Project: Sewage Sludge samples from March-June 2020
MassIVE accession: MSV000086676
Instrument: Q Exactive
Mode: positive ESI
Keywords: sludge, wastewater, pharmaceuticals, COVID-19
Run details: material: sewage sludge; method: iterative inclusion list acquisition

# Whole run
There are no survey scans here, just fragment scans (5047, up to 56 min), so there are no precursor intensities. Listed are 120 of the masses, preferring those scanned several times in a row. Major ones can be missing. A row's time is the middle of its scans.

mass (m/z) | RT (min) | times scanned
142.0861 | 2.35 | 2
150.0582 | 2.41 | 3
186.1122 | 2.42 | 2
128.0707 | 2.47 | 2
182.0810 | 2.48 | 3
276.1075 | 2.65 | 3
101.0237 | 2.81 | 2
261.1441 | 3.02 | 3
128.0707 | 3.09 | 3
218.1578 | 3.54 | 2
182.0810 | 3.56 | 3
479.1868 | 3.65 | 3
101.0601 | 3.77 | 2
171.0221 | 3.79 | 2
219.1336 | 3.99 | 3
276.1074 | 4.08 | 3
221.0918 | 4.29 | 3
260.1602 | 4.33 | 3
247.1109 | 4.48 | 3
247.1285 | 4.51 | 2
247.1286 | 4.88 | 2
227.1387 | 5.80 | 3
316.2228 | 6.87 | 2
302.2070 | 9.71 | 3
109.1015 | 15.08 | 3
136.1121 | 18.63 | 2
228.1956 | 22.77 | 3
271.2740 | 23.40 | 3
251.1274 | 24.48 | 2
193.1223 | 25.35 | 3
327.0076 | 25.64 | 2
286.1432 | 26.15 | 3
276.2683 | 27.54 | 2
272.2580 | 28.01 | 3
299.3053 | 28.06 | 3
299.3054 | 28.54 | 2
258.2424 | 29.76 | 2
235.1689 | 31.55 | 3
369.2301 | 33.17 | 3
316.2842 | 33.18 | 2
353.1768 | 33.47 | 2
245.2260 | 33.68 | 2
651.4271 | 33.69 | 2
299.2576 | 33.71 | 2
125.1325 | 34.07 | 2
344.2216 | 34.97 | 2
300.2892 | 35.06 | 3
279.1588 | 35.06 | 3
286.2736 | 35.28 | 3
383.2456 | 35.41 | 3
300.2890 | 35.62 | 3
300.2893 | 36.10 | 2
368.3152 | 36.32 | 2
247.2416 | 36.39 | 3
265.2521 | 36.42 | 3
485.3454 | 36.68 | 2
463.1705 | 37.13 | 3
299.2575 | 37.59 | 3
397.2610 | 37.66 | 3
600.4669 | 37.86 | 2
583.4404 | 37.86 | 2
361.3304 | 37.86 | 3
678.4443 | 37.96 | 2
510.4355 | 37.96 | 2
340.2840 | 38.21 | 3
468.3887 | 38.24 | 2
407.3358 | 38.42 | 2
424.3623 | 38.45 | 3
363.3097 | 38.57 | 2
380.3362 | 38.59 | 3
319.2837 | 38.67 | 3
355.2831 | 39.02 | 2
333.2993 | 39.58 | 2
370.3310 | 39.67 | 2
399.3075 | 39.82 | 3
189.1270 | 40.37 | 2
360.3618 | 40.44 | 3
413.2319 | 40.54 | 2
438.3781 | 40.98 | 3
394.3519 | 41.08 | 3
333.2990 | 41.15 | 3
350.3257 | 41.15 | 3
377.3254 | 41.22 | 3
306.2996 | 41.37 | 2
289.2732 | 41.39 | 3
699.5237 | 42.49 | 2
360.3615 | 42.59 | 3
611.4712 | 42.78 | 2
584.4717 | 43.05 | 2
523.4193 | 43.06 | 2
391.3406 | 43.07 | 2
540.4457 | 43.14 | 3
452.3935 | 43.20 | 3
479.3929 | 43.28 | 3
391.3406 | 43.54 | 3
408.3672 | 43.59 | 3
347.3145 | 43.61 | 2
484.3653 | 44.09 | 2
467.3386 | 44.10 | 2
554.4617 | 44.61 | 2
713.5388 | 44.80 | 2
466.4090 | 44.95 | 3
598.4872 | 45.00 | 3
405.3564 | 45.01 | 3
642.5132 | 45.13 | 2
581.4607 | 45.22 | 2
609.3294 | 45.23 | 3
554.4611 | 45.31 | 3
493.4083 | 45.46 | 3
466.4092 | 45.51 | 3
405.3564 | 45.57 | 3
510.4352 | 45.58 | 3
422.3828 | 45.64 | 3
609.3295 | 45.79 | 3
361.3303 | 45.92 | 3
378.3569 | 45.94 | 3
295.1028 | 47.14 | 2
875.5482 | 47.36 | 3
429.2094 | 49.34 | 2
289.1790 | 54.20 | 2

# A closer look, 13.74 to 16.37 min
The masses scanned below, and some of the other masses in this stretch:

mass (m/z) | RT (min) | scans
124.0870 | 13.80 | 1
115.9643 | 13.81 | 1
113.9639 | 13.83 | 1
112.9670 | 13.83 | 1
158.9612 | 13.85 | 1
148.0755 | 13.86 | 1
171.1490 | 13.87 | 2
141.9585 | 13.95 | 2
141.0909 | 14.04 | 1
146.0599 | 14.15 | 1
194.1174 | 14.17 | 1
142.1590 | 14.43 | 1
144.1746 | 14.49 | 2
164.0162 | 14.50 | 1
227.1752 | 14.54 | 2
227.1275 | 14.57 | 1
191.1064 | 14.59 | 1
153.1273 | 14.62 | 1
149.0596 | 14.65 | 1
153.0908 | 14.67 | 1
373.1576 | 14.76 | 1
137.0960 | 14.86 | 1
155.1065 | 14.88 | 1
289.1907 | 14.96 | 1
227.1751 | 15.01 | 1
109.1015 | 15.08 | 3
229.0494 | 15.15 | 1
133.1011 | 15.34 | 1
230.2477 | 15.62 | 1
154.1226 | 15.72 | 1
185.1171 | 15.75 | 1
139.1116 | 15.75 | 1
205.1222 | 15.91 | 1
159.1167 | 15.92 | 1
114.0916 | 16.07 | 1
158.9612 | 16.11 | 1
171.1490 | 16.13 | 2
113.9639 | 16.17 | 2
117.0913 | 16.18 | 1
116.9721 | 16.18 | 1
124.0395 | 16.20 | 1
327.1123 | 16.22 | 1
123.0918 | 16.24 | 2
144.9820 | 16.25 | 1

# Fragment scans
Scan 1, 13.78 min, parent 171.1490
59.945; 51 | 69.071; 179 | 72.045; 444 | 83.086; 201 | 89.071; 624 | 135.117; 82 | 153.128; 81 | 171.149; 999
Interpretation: Tentatively 3-Cyclohexyl-1,1-dimethylurea, CN(C)C(=O)NC1CCCCC1 (C9H18N2O, [M+H]+). Confidence 0.61.
Assigned peaks:
  m/z 171.149 precursor
  m/z 89.071 C3H9N2O+
  m/z 83.086 C6H11+
  m/z 72.045 C3H6NO+
  m/z 69.071 C5H9+
Possible structures for C9H18N2O [M+H]+ (probability):
  3-Cyclohexyl-1,1-dimethylurea, CN(C)C(=O)NC1CCCCC1, p=0.61
  something else, p=0.39

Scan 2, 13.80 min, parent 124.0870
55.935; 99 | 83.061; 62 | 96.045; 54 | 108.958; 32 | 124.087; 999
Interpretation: Ion formula probably C6H10N3+. A better scan would help confirm this.

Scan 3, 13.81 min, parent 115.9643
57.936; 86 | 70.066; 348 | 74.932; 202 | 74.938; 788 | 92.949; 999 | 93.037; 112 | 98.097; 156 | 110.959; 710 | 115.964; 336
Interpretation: Likely inorganic or metal-containing ion. Confidence 0.80.

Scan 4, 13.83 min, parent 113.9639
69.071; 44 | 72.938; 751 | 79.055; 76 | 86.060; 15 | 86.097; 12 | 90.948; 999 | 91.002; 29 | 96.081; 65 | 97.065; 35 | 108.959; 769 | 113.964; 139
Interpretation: Probably not a sample metabolite as such: iron adduct ion, FeC2H4NO+. Confidence 0.97.

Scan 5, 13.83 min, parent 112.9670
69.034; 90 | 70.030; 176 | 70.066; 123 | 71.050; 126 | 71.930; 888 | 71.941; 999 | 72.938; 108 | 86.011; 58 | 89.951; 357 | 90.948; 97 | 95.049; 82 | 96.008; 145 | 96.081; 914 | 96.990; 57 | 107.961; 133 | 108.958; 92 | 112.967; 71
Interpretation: Likely inorganic or metal-containing ion. A better scan would help confirm this. Confidence 0.78.

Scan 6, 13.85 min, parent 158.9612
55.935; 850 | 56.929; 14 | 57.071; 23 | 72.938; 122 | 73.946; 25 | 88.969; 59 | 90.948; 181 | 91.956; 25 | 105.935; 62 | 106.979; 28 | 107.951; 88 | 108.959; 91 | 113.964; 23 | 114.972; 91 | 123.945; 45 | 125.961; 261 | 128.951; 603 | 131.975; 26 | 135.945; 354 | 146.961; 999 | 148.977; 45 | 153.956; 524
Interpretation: Likely inorganic or metal-containing ion. Confidence 0.80.

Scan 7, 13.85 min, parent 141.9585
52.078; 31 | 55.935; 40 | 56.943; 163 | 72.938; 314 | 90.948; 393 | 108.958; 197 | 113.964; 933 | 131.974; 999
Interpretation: Likely inorganic or metal-containing ion. Confidence 0.80.

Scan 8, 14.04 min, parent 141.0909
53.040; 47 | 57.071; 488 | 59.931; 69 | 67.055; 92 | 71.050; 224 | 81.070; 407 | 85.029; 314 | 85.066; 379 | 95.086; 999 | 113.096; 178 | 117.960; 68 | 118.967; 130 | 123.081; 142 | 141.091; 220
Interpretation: The ion is C8H13O2+. Confidence 1.00.
Assigned peaks:
  m/z 141.091 precursor
  m/z 123.081 C8H11O+
  m/z 113.096 C7H13O+
  m/z 95.086 C7H11+
  m/z 85.066 C5H9O+
  m/z 85.029 C4H5O2+
  m/z 81.070 C6H9+
  m/z 71.050 C4H7O+
  m/z 67.055 C5H7+
  m/z 57.071 C4H9+
  m/z 53.040 C4H5+
Possible structures for C8H14O3 [M+H-H2O]+ (probability):
  4-keto-n-caprylic acid, CCCCC(=O)CCC(=O)O, p=0.32
  something else, p=0.68

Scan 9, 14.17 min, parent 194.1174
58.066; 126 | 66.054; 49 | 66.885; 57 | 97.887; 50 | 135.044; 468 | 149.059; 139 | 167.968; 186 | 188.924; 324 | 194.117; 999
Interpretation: The ion is C11H16NO2+. Confidence 0.99.
Assigned peaks:
  m/z 194.117 precursor
  m/z 149.059 C9H9O2+
  m/z 135.044 C8H7O2+
  m/z 58.066 C3H8N+
Possible structures for C11H15NO2 [M+H]+ (probability):
  3,4-Methylenedioxy-N-methylamphetamine (MDMA), CNC(C)Cc1ccc2c(c1)OCO2, p=0.42
  1,3-Benzodioxolylbutanamine, CCC(N)Cc1ccc2c(c1)OCO2, p=0.07
  Lobivine, CN(C)CCc1ccc2c(c1)OCO2, p=0.06
  3,4-Methylenedioxyphentermine, CC(C)(N)Cc1ccc2c(c1)OCO2, p=0.04
  something else, p=0.41

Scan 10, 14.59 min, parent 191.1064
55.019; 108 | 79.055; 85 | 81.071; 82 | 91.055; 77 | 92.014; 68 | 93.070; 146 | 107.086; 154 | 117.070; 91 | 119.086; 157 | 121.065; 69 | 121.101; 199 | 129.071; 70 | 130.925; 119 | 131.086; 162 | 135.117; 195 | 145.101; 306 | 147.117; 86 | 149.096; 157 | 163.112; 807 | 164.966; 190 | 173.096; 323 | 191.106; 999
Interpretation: The ion is C12H15O2+. Confidence 1.00.
Assigned peaks:
  m/z 191.106 precursor
  m/z 173.096 C12H13O+
  m/z 163.112 C11H15O+
  m/z 149.096 C10H13O+
  m/z 147.117 C11H15+
  m/z 145.101 C11H13+
  m/z 135.117 C10H15+
  m/z 131.086 C10H11+
  m/z 129.071 C10H9+
  m/z 121.101 C9H13+
  m/z 121.065 C8H9O+
  m/z 119.086 C9H11+
  m/z 117.070 C9H9+
  m/z 107.086 C8H11+
  m/z 93.070 C7H9+
  m/z 91.055 C7H7+
  m/z 81.071 C6H9+
  m/z 79.055 C6H7+
  m/z 55.019 C3H3O+

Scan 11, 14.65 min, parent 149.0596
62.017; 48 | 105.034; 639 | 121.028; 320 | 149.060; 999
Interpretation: Ion C9H9O2+, likely [M+H]+ of C9H8O2; structure open. Confidence 0.94.
Assigned peaks:
  m/z 149.060 precursor
  m/z 121.028 C7H5O2+
  m/z 105.034 C7H5O+
Possible structures for C9H8O2 [M+H]+ (probability):
  Vinyl benzoate, C=COC(=O)c1ccccc1, p=0.35
  ethyl cyclohexa-1,3-dien-5-yne-1-carboxylate, CCOC(=O)c1c#cccc1, p=0.12
  something else, p=0.53

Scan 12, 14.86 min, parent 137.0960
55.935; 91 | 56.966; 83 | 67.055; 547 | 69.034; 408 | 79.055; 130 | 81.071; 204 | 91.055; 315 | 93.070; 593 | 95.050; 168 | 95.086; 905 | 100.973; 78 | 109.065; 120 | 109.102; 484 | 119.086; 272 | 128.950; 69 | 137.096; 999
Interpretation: The ion is C9H13O+. Confidence 1.00.
Assigned peaks:
  m/z 137.096 precursor
  m/z 119.086 C9H11+
  m/z 109.102 C8H13+
  m/z 109.065 C7H9O+
  m/z 95.086 C7H11+
  m/z 95.050 C6H7O+
  m/z 93.070 C7H9+
  m/z 91.055 C7H7+
  m/z 81.071 C6H9+
  m/z 79.055 C6H7+
  m/z 69.034 C4H5O+
  m/z 67.055 C5H7+

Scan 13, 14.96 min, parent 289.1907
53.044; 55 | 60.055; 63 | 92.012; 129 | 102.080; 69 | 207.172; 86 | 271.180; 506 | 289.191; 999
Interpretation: Ion formula probably C17H25N2O2+. Confidence 0.82.
Assigned peaks:
  m/z 289.191 precursor
  m/z 271.180 C17H23N2O+

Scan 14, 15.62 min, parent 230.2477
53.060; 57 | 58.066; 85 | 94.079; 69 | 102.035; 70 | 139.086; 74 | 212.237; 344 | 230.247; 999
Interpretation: Ion C14H32NO+, likely [M+H]+ of C14H31NO; structure open. Confidence 0.92.
Assigned peaks:
  m/z 230.247 precursor
  m/z 212.237 C14H30N+
  m/z 58.066 C3H8N+
Possible structures for C14H31NO [M+H]+ (probability):
  12-(dimethylamino)dodecan-6-ol, CCCCCC(O)CCCCCCN(C)C, p=0.13
  1-(dimethylamino)dodecan-2-ol, CCCCCCCCCCC(O)CN(C)C, p=0.04
  CCCCCCCCC(CN(C)C)C(C)O (in silico), p=0.04
  something else, p=0.79

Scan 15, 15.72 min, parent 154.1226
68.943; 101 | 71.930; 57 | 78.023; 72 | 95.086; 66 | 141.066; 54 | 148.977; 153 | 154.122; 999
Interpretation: Ion formula probably C9H16NO+.

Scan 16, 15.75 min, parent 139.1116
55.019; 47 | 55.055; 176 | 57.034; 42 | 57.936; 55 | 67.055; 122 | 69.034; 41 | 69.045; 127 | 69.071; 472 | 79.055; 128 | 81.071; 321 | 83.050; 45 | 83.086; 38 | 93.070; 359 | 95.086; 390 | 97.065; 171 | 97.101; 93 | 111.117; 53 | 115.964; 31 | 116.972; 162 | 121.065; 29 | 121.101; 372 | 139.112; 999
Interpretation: The ion is C9H15O+. Confidence 1.00.
Assigned peaks:
  m/z 139.112 precursor
  m/z 121.101 C9H13+
  m/z 111.117 C8H15+
  m/z 97.101 C7H13+
  m/z 97.065 C6H9O+
  m/z 95.086 C7H11+
  m/z 93.070 C7H9+
  m/z 83.086 C6H11+
  m/z 83.050 C5H7O+
  m/z 81.071 C6H9+
  m/z 79.055 C6H7+
  m/z 69.071 C5H9+
  m/z 69.034 C4H5O+
  m/z 67.055 C5H7+
  m/z 57.034 C3H5O+
  m/z 55.055 C4H7+
  m/z 55.019 C3H3O+

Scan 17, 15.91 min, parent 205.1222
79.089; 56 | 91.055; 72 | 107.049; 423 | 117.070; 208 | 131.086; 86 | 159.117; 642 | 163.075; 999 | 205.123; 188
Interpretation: [M+H-H2O]+ of C13H18O3: 2-Hydroxyibuprofen, CC(C(=O)O)c1ccc(CC(C)(C)O)cc1. Confidence 0.92. Class: Phenylpropanoic acids.
Assigned peaks:
  m/z 205.123 precursor
  m/z 163.075 C10H11O2+
  m/z 159.117 C12H15+
  m/z 131.086 C10H11+
  m/z 117.070 C9H9+
  m/z 107.049 C7H7O+
  m/z 91.055 C7H7+ benzyl/tropylium
Possible structures for C13H18O3 [M+H-H2O]+ (probability):
  2-Hydroxyibuprofen, CC(C(=O)O)c1ccc(CC(C)(C)O)cc1, p=0.92
  1-Hydroxyibuprofen, CC(C(=O)O)c1ccc(C(O)C(C)C)cc1, p=0.03
  something else, p=0.05

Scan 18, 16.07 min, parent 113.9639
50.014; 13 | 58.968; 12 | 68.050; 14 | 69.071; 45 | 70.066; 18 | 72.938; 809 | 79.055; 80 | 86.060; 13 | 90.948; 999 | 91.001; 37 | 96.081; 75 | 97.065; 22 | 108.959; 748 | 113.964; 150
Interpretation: Probably not a sample metabolite as such: iron adduct ion, FeC2H4NO+. Confidence 0.97.

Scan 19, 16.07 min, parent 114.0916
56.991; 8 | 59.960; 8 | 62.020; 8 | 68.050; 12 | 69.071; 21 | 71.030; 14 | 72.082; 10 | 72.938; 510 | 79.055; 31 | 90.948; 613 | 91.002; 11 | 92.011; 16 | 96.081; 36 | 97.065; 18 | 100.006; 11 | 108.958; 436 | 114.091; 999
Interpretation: Ion formula probably C6H12NO+. Much of the strong signal is not assigned to this ion.

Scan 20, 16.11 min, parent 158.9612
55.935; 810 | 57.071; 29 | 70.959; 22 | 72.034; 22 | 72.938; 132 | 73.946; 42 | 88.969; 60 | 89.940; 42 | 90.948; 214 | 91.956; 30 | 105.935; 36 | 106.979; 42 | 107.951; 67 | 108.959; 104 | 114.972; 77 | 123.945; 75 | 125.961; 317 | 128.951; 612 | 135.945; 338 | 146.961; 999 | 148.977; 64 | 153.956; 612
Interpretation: Likely inorganic or metal-containing ion. Confidence 0.80.

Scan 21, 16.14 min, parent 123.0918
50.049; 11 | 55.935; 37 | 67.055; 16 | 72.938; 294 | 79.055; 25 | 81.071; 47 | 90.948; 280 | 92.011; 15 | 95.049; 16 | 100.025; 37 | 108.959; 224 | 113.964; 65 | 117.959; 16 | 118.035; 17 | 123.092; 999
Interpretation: Ion formula probably C7H11N2+. The call may need more than this one scan.

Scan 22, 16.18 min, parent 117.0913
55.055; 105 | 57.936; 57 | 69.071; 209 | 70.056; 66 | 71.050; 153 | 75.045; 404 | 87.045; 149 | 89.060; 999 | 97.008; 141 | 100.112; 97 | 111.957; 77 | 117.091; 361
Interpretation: Ion C6H13O2+, likely [M+H]+ of C6H12O2; structure open. Confidence 0.98. Class: Fatty Acyls.
Assigned peaks:
  m/z 117.091 precursor
  m/z 89.060 C4H9O2+
  m/z 87.045 C4H7O2+
  m/z 75.045 C3H7O2+
  m/z 71.050 C4H7O+
  m/z 69.071 C5H9+
  m/z 55.055 C4H7+
Possible structures for C6H12O2 [M+H]+ (probability):
  hexanoate, CCCCCC(=O)O, p=0.57
  4-Methylvaleric acid, CC(C)CCC(=O)O, p=0.10
  2-Methylvaleric Acid, CCCC(C)C(=O)O, p=0.05
  CCC(C)CC(=O)O, p=0.04
  something else, p=0.24

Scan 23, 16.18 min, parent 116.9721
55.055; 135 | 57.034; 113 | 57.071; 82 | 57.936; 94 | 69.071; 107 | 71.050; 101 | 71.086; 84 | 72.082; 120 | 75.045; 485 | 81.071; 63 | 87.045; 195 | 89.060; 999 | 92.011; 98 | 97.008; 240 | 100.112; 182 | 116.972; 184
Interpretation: Unassigned.

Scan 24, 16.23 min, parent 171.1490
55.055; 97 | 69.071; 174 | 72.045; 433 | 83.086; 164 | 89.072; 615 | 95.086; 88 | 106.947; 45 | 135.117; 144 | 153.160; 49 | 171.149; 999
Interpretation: Tentatively 3-Cyclohexyl-1,1-dimethylurea, CN(C)C(=O)NC1CCCCC1 (C9H18N2O, [M+H]+). Confidence 0.60.
Assigned peaks:
  m/z 171.149 precursor
  m/z 95.086 C7H11+
  m/z 89.072 C3H9N2O+
  m/z 83.086 C6H11+
  m/z 72.045 C3H6NO+
  m/z 69.071 C5H9+
  m/z 55.055 C4H7+
Possible structures for C9H18N2O [M+H]+ (probability):
  3-Cyclohexyl-1,1-dimethylurea, CN(C)C(=O)NC1CCCCC1, p=0.60
  something else, p=0.40

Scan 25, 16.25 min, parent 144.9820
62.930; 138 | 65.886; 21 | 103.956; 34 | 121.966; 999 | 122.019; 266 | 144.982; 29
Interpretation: Likely inorganic or metal-containing ion. Confidence 0.80.

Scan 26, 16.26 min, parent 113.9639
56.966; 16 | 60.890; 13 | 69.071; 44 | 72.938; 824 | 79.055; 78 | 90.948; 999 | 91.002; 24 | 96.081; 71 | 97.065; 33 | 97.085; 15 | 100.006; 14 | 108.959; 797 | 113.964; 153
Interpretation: Probably not a sample metabolite as such: iron adduct ion, FeC2H4NO+. Confidence 0.97.

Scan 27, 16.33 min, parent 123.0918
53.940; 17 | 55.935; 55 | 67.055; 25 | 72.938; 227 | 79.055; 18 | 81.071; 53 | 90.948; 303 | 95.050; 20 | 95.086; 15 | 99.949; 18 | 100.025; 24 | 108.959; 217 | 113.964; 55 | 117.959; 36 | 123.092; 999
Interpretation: Ion formula probably C7H11N2+. The call may need more than this one scan.

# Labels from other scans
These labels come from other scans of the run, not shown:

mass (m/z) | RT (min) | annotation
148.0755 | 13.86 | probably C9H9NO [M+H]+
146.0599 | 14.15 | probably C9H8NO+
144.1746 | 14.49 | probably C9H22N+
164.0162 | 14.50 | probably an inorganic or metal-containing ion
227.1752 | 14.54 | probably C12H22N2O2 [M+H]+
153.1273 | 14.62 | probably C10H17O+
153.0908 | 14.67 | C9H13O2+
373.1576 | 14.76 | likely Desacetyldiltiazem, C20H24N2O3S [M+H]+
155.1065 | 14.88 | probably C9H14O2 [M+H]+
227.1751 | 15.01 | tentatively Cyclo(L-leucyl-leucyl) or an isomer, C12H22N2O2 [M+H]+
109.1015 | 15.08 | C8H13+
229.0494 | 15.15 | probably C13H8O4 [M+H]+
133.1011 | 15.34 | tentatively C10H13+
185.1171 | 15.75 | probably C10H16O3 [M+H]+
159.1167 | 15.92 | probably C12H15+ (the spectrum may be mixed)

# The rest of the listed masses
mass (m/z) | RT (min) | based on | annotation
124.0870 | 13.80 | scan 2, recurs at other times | tentatively C6H10N3+ (perhaps background, or a peak's tail)
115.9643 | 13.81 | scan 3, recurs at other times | probably an inorganic or metal-containing ion (perhaps background, or a peak's tail)
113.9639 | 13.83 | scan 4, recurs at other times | probably an iron adduct ion (perhaps background, or a peak's tail)
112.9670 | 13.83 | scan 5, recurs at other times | probably an inorganic or metal-containing ion (perhaps background, or a peak's tail)
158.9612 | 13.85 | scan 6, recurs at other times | probably an inorganic or metal-containing ion (perhaps background, or a peak's tail)
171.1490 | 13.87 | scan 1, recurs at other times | tentatively 3-Cyclohexyl-1,1-dimethylurea, C9H18N2O [M+H]+ (perhaps background, or a peak's tail)
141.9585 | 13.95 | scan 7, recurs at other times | probably an inorganic or metal-containing ion (perhaps background, or a peak's tail)
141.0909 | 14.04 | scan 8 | C8H13O2+
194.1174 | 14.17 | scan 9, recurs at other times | C11H16NO2+ (perhaps background, or a peak's tail)
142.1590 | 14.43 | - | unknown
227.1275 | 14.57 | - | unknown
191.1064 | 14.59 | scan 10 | C12H15O2+
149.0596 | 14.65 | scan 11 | probably C9H8O2 [M+H]+
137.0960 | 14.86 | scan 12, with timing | probably [M+H-H2O]+ of the molecule that gives 155.1065 (C9H14O2)
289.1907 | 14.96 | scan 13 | tentatively C17H25N2O2+
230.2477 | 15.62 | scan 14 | probably C14H31NO [M+H]+
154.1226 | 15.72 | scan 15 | tentatively C9H16NO+
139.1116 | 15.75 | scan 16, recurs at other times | C9H15O+ (perhaps background, or a peak's tail)
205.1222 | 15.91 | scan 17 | 2-Hydroxyibuprofen, C13H18O3 [M+H-H2O]+
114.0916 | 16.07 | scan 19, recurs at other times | tentatively C6H12NO+ (the spectrum may be mixed) (perhaps background, or a peak's tail)
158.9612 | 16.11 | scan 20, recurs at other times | probably an inorganic or metal-containing ion (perhaps background, or a peak's tail)
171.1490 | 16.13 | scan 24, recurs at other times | tentatively 3-Cyclohexyl-1,1-dimethylurea, C9H18N2O [M+H]+ (perhaps background, or a peak's tail)
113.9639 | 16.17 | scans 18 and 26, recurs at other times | probably an iron adduct ion (perhaps background, or a peak's tail)
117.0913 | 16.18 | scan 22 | probably C6H12O2 [M+H]+
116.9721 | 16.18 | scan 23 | unknown
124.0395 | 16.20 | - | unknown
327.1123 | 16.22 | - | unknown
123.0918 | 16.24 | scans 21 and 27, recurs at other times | tentatively C7H11N2+ (perhaps background, or a peak's tail)
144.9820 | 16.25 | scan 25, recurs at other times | probably an inorganic or metal-containing ion (perhaps background, or a peak's tail)

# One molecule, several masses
- At 14.88 min, 2 masses probably come from one molecule, C9H14O2: 155.1065 [M+H]+ and 137.0960 [M+H-H2O]+.